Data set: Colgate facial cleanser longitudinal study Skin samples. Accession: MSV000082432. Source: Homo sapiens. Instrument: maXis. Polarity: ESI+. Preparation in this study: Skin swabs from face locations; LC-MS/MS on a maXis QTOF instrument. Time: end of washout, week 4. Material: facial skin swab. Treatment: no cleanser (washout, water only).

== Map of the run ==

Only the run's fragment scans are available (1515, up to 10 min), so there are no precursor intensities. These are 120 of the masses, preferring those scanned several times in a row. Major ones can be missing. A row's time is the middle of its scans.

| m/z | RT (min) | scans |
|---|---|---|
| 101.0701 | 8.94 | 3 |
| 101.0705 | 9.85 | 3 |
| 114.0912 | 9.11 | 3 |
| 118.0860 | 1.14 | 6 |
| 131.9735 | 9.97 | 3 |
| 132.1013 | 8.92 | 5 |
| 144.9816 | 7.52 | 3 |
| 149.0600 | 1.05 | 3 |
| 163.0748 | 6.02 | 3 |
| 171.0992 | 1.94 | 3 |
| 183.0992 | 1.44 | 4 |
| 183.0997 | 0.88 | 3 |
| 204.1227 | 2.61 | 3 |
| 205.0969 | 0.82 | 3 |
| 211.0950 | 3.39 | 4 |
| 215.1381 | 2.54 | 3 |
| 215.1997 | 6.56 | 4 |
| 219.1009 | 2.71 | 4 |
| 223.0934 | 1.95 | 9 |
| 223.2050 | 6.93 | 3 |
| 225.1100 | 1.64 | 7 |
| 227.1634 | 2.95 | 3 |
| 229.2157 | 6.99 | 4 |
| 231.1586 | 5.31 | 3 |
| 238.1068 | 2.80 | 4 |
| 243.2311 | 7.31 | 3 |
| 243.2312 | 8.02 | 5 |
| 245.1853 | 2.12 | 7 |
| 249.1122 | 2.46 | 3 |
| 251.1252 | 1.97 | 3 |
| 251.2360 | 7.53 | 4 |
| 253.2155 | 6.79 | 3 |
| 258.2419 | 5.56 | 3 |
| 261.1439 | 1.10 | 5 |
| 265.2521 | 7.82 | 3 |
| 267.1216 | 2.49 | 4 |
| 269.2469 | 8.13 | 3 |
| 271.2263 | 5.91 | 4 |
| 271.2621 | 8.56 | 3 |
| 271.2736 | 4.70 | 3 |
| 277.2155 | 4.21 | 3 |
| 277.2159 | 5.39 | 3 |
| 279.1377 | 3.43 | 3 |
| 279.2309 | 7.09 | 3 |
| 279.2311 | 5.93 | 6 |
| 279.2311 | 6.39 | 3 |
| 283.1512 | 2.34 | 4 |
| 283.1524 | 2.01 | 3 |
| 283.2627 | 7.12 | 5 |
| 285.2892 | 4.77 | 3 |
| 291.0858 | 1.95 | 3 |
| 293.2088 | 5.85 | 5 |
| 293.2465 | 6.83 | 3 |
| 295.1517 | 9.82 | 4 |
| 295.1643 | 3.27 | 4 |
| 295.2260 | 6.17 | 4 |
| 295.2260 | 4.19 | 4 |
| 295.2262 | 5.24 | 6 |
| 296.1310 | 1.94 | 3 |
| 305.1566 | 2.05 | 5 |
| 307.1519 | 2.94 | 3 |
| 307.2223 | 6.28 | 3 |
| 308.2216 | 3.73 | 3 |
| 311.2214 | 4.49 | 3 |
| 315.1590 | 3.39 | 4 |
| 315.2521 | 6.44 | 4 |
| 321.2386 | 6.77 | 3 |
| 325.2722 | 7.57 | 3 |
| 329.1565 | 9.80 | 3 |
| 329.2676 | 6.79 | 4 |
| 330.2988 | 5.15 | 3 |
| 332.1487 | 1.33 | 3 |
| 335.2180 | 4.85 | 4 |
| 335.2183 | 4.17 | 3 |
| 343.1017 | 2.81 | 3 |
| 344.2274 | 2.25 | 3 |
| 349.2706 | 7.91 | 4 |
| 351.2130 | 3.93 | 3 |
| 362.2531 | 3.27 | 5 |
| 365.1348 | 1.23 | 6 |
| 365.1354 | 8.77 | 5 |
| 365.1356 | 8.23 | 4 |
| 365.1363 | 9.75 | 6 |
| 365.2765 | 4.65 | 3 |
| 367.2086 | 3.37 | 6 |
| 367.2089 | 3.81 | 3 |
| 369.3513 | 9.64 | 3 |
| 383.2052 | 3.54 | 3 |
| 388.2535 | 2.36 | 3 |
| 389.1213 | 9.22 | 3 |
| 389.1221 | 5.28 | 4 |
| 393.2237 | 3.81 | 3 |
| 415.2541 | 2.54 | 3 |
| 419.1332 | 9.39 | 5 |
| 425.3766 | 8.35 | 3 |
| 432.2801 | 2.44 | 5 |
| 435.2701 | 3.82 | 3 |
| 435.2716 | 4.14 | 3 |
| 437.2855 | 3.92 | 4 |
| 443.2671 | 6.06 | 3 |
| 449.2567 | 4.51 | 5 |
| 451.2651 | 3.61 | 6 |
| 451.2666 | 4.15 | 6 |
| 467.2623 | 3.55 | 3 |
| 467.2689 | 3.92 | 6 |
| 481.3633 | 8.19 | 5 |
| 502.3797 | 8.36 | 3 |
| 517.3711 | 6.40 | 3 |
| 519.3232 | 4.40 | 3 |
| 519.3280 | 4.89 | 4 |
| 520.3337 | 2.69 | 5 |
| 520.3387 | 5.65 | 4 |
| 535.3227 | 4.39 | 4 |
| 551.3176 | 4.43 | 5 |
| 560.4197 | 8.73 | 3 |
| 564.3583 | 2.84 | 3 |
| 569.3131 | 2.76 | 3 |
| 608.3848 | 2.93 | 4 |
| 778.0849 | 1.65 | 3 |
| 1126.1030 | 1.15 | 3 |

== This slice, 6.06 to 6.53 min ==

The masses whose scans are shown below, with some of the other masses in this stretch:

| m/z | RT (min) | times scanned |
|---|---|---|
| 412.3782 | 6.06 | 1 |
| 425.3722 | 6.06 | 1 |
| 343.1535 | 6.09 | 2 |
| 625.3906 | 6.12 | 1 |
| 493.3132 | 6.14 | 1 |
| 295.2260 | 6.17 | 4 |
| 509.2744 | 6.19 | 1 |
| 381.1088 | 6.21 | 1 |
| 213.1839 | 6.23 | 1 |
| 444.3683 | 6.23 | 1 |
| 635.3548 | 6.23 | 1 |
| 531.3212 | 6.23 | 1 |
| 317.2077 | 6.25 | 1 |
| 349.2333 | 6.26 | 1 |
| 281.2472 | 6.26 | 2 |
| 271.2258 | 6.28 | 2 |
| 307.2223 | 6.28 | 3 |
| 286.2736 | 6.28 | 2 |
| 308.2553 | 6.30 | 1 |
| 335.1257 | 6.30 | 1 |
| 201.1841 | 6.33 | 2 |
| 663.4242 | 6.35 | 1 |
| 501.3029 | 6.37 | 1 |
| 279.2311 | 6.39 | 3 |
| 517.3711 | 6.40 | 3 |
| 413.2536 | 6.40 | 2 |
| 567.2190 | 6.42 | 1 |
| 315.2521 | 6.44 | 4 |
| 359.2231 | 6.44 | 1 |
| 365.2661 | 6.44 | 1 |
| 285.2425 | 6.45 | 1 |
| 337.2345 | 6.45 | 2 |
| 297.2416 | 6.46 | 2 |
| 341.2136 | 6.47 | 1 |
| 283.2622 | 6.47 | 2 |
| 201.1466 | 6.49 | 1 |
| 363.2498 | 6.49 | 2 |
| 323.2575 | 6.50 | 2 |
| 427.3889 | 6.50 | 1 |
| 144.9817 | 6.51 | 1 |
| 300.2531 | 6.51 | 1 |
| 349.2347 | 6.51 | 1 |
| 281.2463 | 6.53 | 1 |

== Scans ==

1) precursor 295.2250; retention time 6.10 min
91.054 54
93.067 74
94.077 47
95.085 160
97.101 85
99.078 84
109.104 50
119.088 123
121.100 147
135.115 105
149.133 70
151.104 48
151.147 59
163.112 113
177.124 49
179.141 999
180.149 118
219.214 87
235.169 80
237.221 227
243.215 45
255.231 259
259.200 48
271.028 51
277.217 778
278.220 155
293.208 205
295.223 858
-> Level 3: C18H30O3 | [M+H]+ | FA 18:3;O or isomer.
Peaks: 277.217: C18H29O2+ (H2O lost); 235.169: C15H23O2+ (C3H8O lost); 179.141: C12H19O+; 163.112: C11H15O+; 149.133: C11H17+; 121.100: C9H13+; 95.085: C7H11+; 91.054: C7H7+

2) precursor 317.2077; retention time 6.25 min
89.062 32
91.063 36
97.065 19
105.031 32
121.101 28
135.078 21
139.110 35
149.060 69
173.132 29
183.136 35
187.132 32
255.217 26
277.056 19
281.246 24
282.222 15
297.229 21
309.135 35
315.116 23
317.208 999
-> Elutes with scan 1, and the two masses fit one molecule, C18H30O3, as [M+H]+ there and [M+Na]+ here. Without that clue: Best ion formula, uncertain: C20H29O3+. A better scan would help confirm this.

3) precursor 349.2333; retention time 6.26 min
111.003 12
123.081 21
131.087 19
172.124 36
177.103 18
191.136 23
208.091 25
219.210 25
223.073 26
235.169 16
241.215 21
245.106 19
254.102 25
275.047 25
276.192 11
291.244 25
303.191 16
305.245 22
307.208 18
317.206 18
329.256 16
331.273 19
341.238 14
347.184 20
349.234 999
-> Best ion formula, uncertain: C19H34NaO4+. This ion alone may not settle the call.

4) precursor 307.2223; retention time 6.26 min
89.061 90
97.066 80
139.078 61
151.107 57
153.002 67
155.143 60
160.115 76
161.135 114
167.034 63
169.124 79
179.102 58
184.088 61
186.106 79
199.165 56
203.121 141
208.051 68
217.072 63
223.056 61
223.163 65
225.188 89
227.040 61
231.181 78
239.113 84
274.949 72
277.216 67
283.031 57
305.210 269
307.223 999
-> Ion formula C17H32NaO3+; adduct and structure open. This ion alone may not settle the call.

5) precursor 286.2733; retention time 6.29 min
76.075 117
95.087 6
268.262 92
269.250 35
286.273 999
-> [M+H]+ of C17H35NO2; a weak lead is N-(2-hydroxypropyl)tetradecanamide, CCCCCCCCCCCCCC(=O)NCC(C)O or something close to it. (p = 0.61).
Peaks: 286.273: precursor; 268.262: C17H34NO+ (H2O lost); 76.075: C3H10NO+

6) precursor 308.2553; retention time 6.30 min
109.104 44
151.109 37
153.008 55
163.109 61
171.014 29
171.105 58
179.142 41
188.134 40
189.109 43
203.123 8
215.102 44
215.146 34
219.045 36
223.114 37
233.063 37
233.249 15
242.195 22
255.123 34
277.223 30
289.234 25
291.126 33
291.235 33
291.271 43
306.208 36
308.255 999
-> Elutes with scan 5, and the two masses fit one molecule, C17H35NO2, as [M+H]+ there and [M+Na]+ here. Without that clue: Best ion formula, uncertain: C19H34NO2+. A better scan would help confirm this.

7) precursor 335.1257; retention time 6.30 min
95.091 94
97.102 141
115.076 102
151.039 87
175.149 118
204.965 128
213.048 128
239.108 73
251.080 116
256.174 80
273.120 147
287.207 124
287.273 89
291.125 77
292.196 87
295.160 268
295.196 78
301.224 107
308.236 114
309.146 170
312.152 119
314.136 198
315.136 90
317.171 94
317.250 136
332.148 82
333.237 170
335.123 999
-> Ion formula C19H20NaO4+; adduct and structure open. This ion alone may not settle the call. Much of the strong signal is not assigned to this ion.

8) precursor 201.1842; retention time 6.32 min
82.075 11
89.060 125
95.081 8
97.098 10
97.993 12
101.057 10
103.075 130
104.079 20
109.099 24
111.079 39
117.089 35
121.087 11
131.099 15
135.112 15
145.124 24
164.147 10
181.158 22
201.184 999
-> Likely formula C12H24O2 ([M+H]+, ion C12H25O2+). A better scan would help confirm this. (p = 0.91).
Peaks: 201.184: precursor; 103.075: C5H11O2+ (C7H14 lost)

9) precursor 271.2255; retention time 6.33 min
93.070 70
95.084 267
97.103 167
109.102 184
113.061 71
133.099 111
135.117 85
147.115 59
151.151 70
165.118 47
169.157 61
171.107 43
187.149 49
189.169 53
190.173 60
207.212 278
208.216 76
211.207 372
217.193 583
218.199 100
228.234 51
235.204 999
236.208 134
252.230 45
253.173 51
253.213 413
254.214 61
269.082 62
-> Likely formula C16H30O3 ([M+H]+, ion C16H31O3+). A better scan would help confirm this. (p = 0.81).
Peaks: 235.204: C16H27O+ (2 H2O lost); 211.207: C14H27O+ (C2H4O2 lost); 207.212: C15H27+ (CH2O2 + H2O lost); 187.149: C14H19+; 169.157: C11H21O+; 135.117: C10H15+; 109.102: C8H13+; 95.084: C7H11+; 93.070: C7H9+

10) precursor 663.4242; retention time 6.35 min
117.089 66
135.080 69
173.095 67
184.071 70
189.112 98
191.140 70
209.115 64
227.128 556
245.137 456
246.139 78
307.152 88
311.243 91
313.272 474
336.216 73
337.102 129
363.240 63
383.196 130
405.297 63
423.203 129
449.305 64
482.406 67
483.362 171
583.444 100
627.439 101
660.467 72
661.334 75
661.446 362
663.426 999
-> Best ion formula, uncertain: C32H64NaO12+. This ion alone may not settle the call. (p = 0.63).
Peaks: 663.426: precursor; 583.444: C30H63O10+ (C2HNaO2 lost); 483.362: C26H52NaO6+; 363.240: C18H35O7+; 313.272: C19H37O3+; 227.128: C12H19O4+; 209.115: C10H18NaO3+; 191.140: C11H20NaO+; 189.112: C9H17O4+; 173.095: C12H13O+; 135.080: C9H11O+

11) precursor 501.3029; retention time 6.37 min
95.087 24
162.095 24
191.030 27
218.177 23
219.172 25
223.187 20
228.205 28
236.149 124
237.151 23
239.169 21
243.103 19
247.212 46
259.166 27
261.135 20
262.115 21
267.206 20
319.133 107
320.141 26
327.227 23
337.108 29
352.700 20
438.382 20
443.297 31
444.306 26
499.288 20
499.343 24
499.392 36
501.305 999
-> Ion formula C24H46NaO9+; adduct and structure open. A better scan would help confirm this.

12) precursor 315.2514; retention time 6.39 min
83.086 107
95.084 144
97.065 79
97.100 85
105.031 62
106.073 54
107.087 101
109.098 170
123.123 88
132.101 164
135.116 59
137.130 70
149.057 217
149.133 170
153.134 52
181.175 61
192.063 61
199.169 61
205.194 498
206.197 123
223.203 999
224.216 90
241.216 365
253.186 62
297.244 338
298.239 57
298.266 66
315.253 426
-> Ion formula C18H35O4+; adduct and structure open. A better scan would help confirm this.

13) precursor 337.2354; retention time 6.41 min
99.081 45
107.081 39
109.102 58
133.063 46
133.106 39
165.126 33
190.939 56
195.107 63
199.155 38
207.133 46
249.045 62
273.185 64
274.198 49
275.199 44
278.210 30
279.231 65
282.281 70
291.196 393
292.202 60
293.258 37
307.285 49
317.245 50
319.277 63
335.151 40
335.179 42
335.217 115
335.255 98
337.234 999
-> Best ion formula, uncertain: C20H33O4+. A better scan would help confirm this.

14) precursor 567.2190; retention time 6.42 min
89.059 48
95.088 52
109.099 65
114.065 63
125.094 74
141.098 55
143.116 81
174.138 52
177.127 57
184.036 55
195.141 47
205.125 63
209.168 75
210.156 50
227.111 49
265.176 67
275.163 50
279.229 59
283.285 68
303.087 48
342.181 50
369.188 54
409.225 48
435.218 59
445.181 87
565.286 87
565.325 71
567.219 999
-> Best ion formula, uncertain: C29H36NaO10+. A better scan would help confirm this.

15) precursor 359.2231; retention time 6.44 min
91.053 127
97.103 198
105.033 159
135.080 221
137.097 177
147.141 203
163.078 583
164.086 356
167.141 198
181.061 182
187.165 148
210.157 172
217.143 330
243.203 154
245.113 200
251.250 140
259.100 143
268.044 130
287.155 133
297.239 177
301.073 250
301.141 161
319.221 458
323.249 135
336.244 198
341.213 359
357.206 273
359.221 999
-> Best ion formula, uncertain: C22H31O4+. A better scan would help confirm this. Much of the strong signal is not assigned to this ion.

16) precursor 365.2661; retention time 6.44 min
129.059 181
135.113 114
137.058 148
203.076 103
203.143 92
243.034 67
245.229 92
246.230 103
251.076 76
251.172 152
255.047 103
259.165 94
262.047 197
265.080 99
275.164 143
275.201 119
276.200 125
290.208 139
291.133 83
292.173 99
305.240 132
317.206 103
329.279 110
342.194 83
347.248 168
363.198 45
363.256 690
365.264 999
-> Best ion formula, uncertain: C20H38NaO4+. This ion alone may not settle the call. Much of the strong signal is not assigned to this ion.

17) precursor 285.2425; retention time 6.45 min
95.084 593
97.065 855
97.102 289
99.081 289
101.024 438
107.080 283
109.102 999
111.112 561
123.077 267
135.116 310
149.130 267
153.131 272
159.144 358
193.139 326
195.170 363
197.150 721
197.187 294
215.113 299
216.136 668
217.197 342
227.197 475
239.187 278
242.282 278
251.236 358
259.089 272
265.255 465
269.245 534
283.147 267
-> Best ion formula, uncertain: C17H33O3+. Much of the strong signal is not assigned to this ion.

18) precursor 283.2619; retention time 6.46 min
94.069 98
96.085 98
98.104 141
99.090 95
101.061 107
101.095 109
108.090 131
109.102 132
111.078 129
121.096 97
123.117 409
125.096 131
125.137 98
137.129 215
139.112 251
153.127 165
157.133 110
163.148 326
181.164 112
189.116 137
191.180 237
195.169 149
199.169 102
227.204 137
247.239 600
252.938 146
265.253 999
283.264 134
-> Ion formula C18H35O2+; adduct and structure open.

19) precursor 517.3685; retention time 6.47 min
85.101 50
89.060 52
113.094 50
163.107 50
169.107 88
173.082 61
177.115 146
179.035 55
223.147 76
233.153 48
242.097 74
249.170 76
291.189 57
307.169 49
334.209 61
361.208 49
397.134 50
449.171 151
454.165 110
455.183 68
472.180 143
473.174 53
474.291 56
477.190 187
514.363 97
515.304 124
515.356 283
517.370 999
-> Best ion formula, uncertain: C26H54NaO8+. This ion alone may not settle the call.

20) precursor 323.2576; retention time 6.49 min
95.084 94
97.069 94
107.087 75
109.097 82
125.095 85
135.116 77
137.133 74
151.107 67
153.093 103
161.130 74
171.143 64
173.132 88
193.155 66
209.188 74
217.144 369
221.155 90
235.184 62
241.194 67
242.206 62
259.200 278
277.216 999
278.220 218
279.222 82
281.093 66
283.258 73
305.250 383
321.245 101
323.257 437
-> Ion formula C20H35O3+; adduct and structure open.

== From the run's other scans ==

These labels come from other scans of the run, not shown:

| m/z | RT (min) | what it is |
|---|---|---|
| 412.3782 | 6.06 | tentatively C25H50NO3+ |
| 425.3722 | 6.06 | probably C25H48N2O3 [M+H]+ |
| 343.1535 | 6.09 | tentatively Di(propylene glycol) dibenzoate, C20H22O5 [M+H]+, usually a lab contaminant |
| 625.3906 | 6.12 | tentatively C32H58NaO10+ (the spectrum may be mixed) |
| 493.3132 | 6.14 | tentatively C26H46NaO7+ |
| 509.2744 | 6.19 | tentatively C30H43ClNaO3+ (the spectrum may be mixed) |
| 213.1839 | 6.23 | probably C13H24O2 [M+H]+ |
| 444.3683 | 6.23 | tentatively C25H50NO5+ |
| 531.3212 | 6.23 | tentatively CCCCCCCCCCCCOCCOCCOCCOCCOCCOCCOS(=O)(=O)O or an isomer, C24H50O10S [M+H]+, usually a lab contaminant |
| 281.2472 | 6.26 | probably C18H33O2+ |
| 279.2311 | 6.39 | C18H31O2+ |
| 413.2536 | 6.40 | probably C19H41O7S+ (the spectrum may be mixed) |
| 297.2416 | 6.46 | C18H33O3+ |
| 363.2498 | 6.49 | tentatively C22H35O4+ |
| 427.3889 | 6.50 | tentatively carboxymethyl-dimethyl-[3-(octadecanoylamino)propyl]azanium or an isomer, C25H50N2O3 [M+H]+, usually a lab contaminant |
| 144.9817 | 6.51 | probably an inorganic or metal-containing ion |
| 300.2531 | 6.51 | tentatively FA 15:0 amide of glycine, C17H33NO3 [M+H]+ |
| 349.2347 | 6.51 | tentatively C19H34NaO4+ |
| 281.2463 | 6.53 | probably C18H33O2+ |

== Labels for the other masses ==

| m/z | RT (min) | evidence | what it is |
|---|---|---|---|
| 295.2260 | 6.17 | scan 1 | tentatively FA 18:3;O or an isomer, C18H30O3 [M+H]+ |
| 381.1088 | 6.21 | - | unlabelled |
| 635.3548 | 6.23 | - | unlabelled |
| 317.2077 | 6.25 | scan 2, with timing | tentatively C20H29O3+, though it may just be [M+Na]+ of the molecule that gives 295.2260 (tentatively FA 18:3;O or an isomer) |
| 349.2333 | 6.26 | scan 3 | tentatively C19H34NaO4+ |
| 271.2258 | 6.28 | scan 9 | probably C16H30O3 [M+H]+ |
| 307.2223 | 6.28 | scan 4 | probably C17H32NaO3+ |
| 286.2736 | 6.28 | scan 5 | tentatively N-(2-hydroxypropyl)tetradecanamide or an isomer, C17H35NO2 [M+H]+, usually a lab contaminant |
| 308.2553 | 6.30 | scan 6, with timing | tentatively C19H34NO2+, though it may just be [M+Na]+ of the molecule that gives 286.2736 (tentatively N-(2-hydroxypropyl)tetradecanamide or an isomer), usually a lab contaminant |
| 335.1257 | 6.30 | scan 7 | probably C19H20NaO4+ (the spectrum may be mixed) |
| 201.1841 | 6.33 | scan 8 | probably C12H24O2 [M+H]+ |
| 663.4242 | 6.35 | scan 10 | tentatively C32H64NaO12+ |
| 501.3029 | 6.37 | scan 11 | probably C24H46NaO9+ |
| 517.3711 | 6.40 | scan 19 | tentatively C26H54NaO8+ |
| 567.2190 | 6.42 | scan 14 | tentatively C29H36NaO10+ |
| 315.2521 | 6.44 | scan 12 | probably C18H35O4+ |
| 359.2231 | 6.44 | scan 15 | tentatively C22H31O4+ (the spectrum may be mixed) |
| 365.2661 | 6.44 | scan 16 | tentatively C20H38NaO4+ (the spectrum may be mixed) |
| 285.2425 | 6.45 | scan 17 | tentatively C17H33O3+ (the spectrum may be mixed) |
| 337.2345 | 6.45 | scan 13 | tentatively C20H33O4+ |
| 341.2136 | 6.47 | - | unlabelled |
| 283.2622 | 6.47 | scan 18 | probably C18H35O2+ |
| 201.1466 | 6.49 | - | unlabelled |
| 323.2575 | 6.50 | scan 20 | probably C20H35O3+ |